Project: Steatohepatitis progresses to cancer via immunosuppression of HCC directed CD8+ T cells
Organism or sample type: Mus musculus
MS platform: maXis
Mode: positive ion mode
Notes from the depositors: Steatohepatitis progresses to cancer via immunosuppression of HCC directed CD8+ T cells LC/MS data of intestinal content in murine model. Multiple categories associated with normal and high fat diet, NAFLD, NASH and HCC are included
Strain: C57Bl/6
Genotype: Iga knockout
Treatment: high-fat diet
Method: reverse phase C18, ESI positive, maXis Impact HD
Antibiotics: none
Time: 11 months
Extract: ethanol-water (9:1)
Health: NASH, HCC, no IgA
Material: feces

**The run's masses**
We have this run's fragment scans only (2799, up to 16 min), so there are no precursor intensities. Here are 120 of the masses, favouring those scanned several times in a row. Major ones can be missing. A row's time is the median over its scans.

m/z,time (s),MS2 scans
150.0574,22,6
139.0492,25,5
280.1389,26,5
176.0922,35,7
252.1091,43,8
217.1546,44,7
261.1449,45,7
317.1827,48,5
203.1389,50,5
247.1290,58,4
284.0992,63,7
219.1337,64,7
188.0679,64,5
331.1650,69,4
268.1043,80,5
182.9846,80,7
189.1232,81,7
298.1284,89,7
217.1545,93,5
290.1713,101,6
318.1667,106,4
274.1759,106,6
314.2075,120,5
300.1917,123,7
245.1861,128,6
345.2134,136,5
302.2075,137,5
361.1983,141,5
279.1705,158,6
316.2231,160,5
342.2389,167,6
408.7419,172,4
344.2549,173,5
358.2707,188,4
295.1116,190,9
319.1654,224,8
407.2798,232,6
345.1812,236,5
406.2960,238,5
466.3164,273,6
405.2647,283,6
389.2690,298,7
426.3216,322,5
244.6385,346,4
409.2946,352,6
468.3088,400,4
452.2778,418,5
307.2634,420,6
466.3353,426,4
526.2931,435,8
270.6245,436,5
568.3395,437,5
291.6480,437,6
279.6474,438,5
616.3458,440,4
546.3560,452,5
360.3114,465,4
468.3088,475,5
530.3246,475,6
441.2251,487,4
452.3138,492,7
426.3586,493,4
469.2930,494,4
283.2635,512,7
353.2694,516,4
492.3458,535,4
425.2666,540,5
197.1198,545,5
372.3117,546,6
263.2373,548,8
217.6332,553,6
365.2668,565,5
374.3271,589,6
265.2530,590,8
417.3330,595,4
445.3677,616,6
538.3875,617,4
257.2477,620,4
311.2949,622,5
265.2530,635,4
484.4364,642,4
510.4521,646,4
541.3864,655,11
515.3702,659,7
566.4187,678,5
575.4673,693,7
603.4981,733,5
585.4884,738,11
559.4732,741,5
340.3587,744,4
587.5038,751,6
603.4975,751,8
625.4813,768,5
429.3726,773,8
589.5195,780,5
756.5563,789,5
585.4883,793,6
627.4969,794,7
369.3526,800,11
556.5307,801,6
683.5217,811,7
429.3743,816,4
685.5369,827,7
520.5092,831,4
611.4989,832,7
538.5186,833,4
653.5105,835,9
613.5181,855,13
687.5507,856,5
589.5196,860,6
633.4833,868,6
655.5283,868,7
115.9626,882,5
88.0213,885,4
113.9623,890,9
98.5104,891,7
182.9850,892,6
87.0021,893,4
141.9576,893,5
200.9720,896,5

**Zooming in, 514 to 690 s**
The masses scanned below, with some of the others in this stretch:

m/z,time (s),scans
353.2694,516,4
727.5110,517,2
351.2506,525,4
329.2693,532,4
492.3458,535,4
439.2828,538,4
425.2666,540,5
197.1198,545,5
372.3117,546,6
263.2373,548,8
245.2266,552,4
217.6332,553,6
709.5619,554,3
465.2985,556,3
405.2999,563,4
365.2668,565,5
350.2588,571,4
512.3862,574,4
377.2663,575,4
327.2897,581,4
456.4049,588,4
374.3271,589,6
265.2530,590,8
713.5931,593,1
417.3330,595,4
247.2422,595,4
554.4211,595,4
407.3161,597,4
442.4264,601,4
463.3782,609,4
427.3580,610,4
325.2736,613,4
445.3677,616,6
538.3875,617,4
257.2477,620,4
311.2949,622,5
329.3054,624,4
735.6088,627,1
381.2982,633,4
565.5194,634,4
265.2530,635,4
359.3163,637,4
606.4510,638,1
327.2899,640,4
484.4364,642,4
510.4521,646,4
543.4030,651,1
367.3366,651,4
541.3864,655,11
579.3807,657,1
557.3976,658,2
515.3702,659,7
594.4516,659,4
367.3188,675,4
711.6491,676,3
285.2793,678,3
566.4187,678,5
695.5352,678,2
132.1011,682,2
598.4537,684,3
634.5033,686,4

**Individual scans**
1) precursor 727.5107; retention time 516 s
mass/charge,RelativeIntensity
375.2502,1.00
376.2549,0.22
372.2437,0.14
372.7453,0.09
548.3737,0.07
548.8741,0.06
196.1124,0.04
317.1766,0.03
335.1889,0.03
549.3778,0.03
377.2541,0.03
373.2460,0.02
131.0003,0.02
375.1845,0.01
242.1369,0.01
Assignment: The ion is C42H72NaO8+.
Peaks:
- 372.2437 C27H32O+•

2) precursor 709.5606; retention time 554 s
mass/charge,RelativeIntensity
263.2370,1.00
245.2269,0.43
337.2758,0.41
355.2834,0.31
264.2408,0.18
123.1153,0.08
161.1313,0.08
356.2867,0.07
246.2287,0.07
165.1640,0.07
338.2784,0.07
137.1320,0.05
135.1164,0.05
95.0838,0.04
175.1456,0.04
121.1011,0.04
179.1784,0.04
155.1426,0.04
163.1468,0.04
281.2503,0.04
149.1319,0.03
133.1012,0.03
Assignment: The ion is C42H77O8+. This ion alone may not settle the call.
Peaks:
- 355.2834 C21H39O4+
- 263.2370 C18H31O+
- 165.1640 C12H21+
- 161.1313 C12H17+
- 137.1320 C10H17+
- 135.1164 C10H15+

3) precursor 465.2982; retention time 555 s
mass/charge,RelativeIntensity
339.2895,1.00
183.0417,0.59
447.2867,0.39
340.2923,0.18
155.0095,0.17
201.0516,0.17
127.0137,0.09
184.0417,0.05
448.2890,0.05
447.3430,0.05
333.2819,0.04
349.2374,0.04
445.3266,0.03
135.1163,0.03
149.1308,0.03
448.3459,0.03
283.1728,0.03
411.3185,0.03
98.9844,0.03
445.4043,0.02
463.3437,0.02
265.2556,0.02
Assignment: C23H46O7P+; most likely C23H45O7P as [M+H]+. No structure assigned. Likely class: Glycerophospholipids.
Peaks:
- 447.2867 C23H44O6P+ (H2O lost)
- 339.2895 C21H39O3+
- 201.0516 C5H14O6P+
- 183.0417 C5H12O5P+
- 155.0095 C3H8O5P+
Structure candidates for C23H45O7P [M+H]+, most likely first:
- 0.50 CCCCCCCCC=CCCCCCCCC(=O)OCC(O)COP(=O)(O)OCC
- 0.18 CCCCCCCCC=CCCCCCCCC(=O)OCC(O)COP(=O)(OC)OC
- 0.32 none of these

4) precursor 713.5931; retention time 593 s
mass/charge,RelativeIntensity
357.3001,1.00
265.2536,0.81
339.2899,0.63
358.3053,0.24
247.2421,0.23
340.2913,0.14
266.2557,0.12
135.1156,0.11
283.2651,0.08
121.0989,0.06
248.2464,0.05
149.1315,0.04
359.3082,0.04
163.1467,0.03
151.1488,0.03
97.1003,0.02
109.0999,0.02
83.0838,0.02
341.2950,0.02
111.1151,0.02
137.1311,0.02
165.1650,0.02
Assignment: The ion is C42H81O8+. Likely class: Glycerolipids.
Peaks:
- 357.3001 C21H41O4+
- 339.2899 C21H39O3+
- 247.2421 C18H31+
- 149.1315 C11H17+
- 135.1156 C10H15+

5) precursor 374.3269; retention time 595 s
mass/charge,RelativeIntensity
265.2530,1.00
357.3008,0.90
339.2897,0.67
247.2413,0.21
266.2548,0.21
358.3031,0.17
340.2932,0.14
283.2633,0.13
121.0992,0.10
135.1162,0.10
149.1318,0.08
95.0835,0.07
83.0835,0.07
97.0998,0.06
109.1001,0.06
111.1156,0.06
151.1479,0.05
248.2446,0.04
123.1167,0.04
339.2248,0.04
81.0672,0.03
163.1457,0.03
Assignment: [M+NH4]+ of MG 18:1, C21H40O4.
Peaks:
- 339.2897 C21H39O3+ (H2O + NH3 lost)
- 283.2633 C18H35O2+ (C3H9NO2 lost)
- 265.2530 C18H33O+
- 247.2413 C18H31+
- 151.1479 C11H19+
- 149.1318 C11H17+
- 135.1162 C10H15+
- 123.1167 C9H15+
- 111.1156 C8H15+
- 109.1001 C8H13+

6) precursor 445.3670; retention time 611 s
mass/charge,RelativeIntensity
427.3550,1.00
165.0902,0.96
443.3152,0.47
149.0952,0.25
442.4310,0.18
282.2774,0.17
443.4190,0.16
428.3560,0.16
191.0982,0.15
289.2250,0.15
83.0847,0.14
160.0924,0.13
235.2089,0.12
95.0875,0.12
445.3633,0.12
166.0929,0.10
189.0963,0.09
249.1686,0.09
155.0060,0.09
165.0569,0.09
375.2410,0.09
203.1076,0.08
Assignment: The ion is C29H49O3+. Likely class: Prenol lipids.
Peaks:
- 445.3633 C29H49O3+ precursor
- 427.3550 C29H47O2+ (H2O lost)
- 165.0902 C10H13O2+
- 149.0952 C10H13O+
- 83.0847 C6H11+

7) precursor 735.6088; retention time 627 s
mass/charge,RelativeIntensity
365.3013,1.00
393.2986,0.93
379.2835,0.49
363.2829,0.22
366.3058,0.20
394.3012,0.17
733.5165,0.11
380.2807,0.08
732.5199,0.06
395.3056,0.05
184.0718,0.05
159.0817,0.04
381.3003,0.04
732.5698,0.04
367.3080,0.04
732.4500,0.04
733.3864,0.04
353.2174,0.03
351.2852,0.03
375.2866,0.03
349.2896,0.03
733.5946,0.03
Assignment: Tentative formulas, best first: C40H83N2O9+, score 0.22.

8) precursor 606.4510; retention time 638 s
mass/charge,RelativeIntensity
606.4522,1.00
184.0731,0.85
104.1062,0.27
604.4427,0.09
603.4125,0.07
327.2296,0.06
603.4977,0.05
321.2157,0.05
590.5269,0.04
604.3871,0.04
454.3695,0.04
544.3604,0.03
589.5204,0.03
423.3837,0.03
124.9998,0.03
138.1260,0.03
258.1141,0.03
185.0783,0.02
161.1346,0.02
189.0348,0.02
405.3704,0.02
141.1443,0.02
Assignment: Lipid: LPC 24:1 (C32H64NO7P, [M+H]+).
Peaks:
- 606.4522 C32H65NO7P+ precursor
- 184.0731 C5H15NO4P+
- 104.1062 C5H14NO+

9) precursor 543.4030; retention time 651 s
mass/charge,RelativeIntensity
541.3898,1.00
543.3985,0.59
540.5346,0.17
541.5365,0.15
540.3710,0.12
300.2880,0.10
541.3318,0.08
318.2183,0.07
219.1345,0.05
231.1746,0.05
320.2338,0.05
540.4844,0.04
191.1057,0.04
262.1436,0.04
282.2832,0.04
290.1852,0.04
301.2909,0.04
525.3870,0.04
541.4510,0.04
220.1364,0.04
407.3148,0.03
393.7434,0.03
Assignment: Ion formula probably C32H56NaO5+. This ion alone may not settle the call.

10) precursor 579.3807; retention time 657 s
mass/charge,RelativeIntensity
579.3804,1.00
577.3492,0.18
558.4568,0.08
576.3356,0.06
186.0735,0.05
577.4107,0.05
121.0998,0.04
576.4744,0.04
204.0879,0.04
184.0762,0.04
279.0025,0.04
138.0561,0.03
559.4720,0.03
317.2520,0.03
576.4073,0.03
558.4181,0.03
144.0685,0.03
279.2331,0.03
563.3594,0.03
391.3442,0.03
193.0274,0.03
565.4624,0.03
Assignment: No confident match or formula.

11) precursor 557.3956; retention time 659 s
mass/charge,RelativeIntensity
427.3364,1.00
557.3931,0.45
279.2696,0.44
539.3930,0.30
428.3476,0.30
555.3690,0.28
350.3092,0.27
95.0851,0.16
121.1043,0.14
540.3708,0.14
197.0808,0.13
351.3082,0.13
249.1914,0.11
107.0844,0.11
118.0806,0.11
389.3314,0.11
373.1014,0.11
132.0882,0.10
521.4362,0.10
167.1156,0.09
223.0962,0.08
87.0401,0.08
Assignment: Ion formula probably C33H53N2O5+.

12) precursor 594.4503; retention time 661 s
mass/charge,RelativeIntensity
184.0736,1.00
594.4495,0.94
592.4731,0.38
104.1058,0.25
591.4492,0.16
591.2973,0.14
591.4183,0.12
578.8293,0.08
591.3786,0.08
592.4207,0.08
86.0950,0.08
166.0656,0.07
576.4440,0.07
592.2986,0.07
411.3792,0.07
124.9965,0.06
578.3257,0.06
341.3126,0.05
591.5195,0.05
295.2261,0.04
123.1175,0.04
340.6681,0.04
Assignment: Level 3: LPC 23:0 | C31H64NO7P | [M+H]+. Branching and the place of the chain on the backbone are not determined.
Peaks:
- 594.4495 C31H65NO7P+ precursor
- 295.2261 C18H31O3+
- 184.0736 C5H15NO4P+
- 104.1058 C5H14NO+

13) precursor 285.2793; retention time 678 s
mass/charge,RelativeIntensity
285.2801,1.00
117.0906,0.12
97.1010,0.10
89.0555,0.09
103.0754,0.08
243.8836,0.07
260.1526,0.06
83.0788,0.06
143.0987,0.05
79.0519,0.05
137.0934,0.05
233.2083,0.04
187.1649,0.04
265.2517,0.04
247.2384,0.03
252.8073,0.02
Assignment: Fragments with one fitting formula: 117.0906 C6H13O2+, 103.0754 C5H11O2+, 97.1010 C7H13+.

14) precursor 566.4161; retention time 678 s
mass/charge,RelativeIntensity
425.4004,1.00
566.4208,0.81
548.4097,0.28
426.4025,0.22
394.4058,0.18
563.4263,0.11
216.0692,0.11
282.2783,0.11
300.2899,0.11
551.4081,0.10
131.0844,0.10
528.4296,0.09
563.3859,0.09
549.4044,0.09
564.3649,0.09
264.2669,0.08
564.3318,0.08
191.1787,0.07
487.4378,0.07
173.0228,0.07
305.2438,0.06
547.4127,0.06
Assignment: Level 3: LPE 24:0 | C29H60NO7P | [M+H]+.
Peaks:
- 566.4208 C29H61NO7P+ precursor
- 300.2899 C18H38NO2+
- 282.2783 C18H36NO+
- 264.2669 C18H34N+
- 191.1787 C14H23+
- 131.0844 C10H11+

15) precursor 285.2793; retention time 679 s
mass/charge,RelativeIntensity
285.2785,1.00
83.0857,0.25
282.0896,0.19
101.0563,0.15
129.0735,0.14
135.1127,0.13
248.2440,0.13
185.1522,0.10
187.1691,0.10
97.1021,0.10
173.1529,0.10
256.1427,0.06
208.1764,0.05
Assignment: C18H37O2+; most likely C18H36O2 as [M+H]+. No structure assigned.

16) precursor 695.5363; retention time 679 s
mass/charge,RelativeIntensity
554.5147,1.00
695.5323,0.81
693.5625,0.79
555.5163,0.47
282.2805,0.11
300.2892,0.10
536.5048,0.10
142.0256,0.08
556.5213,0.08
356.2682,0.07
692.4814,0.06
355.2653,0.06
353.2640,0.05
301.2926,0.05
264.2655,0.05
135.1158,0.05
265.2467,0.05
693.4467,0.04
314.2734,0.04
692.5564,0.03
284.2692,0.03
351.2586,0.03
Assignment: Likely inorganic or metal-containing ion.

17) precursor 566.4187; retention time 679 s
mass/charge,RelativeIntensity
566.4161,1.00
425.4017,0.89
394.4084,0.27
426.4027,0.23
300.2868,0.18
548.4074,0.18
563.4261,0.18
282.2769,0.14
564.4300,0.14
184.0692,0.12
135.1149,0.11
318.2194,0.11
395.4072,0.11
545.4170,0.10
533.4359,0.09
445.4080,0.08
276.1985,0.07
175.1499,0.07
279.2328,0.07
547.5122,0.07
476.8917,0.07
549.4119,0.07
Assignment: The ion is C29H61NO7P+.

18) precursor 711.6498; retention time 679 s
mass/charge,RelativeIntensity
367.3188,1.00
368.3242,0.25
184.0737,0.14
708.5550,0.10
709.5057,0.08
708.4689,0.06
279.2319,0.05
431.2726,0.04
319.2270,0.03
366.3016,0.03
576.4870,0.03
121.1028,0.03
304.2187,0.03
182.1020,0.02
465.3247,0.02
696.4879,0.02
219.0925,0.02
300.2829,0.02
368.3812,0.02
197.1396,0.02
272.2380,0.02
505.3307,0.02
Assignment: Ion formula probably C42H88NaO6+. This scan alone may not settle the call.
Peaks:
- 279.2319 C18H31O2+

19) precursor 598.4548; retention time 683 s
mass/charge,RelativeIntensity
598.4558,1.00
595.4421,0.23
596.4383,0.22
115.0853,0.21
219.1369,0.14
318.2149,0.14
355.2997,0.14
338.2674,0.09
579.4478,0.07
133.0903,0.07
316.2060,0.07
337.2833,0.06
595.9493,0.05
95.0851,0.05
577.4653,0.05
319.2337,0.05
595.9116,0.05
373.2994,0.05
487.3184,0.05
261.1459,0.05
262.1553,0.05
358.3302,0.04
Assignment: Fragments with one fitting formula: 95.0851 C7H11+.

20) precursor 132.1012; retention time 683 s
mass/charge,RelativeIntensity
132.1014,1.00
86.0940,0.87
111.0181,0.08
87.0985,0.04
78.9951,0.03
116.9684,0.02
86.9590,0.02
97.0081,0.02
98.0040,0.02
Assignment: Ion formula probably C6H14NO2+. This scan alone may not settle the call.

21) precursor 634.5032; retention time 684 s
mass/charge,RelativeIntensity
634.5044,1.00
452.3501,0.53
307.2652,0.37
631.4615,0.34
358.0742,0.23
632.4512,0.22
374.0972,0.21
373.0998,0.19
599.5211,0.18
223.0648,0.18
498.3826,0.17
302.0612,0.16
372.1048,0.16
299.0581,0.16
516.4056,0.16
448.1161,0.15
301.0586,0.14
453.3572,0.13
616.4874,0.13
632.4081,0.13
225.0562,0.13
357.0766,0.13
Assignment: Ion formula probably C38H68NO6+.

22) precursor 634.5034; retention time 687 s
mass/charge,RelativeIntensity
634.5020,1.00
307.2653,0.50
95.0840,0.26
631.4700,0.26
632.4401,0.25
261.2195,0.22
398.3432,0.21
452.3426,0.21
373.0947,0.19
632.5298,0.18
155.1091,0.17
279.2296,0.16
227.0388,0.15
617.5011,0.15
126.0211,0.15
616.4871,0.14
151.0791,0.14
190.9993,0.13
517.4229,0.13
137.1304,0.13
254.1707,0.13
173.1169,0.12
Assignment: Ion formula probably C38H68NO6+. This scan alone may not settle the call.

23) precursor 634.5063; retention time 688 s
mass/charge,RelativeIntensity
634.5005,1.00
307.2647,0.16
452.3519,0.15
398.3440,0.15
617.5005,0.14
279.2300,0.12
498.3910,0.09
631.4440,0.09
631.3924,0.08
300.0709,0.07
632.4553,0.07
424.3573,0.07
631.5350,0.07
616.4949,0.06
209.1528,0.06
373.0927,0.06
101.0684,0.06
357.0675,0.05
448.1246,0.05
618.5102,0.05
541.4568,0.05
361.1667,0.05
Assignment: Ion formula probably C38H68NO6+. This scan alone may not settle the call.

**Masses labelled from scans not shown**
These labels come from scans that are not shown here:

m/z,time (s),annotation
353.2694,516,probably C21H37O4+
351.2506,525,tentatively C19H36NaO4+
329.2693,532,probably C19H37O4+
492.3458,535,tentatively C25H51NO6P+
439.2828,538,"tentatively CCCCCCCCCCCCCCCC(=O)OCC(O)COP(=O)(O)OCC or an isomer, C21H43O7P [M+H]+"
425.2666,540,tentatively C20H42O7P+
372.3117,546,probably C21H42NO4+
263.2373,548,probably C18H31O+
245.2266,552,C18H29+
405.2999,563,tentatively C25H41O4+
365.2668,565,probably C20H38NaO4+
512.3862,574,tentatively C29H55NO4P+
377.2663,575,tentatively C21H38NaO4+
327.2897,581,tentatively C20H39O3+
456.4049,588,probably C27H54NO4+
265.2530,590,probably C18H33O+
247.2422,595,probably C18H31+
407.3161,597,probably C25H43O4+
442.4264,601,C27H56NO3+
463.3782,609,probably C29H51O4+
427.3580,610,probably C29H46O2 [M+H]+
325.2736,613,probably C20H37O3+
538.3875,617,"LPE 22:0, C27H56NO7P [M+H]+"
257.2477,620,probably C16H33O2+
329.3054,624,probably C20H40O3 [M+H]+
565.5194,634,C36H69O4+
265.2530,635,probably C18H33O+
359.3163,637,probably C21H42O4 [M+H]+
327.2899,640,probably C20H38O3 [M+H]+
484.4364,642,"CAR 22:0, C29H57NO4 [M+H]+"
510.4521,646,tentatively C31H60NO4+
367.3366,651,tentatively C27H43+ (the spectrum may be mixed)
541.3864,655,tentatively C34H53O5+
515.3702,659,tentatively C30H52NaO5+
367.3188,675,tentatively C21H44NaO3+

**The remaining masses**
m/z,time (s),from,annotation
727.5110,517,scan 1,C42H72NaO8+
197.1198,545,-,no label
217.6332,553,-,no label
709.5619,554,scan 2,probably C42H77O8+
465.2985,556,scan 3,probably C23H45O7P [M+H]+
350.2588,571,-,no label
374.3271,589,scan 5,"MG 18:1, C21H40O4 [M+NH4]+"
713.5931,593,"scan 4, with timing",probably [2M+H]+ of the molecule that gives 374.3271 (MG 18:1)
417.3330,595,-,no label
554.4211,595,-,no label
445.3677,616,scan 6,C29H49O3+
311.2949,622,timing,probably [M+H-H2O]+ of the molecule that gives 329.3054 (C20H40O3)
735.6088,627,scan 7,no label
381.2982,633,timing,probably [M+Na]+ of the molecule that gives 359.3163 (C21H42O4)
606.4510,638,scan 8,"LPC 24:1, C32H64NO7P [M+H]+"
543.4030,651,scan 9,tentatively C32H56NaO5+
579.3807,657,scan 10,no label
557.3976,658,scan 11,tentatively C33H53N2O5+
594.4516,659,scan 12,"LPC 23:0, C31H64NO7P [M+H]+"
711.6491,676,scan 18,tentatively C42H88NaO6+
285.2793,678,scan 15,probably C18H36O2 [M+H]+
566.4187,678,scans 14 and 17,"LPE 24:0, C29H60NO7P [M+H]+"
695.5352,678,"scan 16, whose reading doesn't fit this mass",no label
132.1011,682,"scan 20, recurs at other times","tentatively C6H14NO2+ (perhaps background, or a peak's tail)"
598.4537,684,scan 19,no label
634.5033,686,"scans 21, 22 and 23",tentatively C38H68NO6+

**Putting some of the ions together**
- At 589 s, 2 masses probably come from one molecule, MG 18:1 (C21H40O4): 374.3271 [M+NH4]+ and 713.5931 [2M+H]+.
- At 624 s, 2 masses probably come from one molecule, C20H40O3: 329.3054 [M+H]+ and 311.2949 [M+H-H2O]+.
- At 637 s, 2 masses probably come from one molecule, C21H42O4: 359.3163 [M+H]+ and 381.2982 [M+Na]+.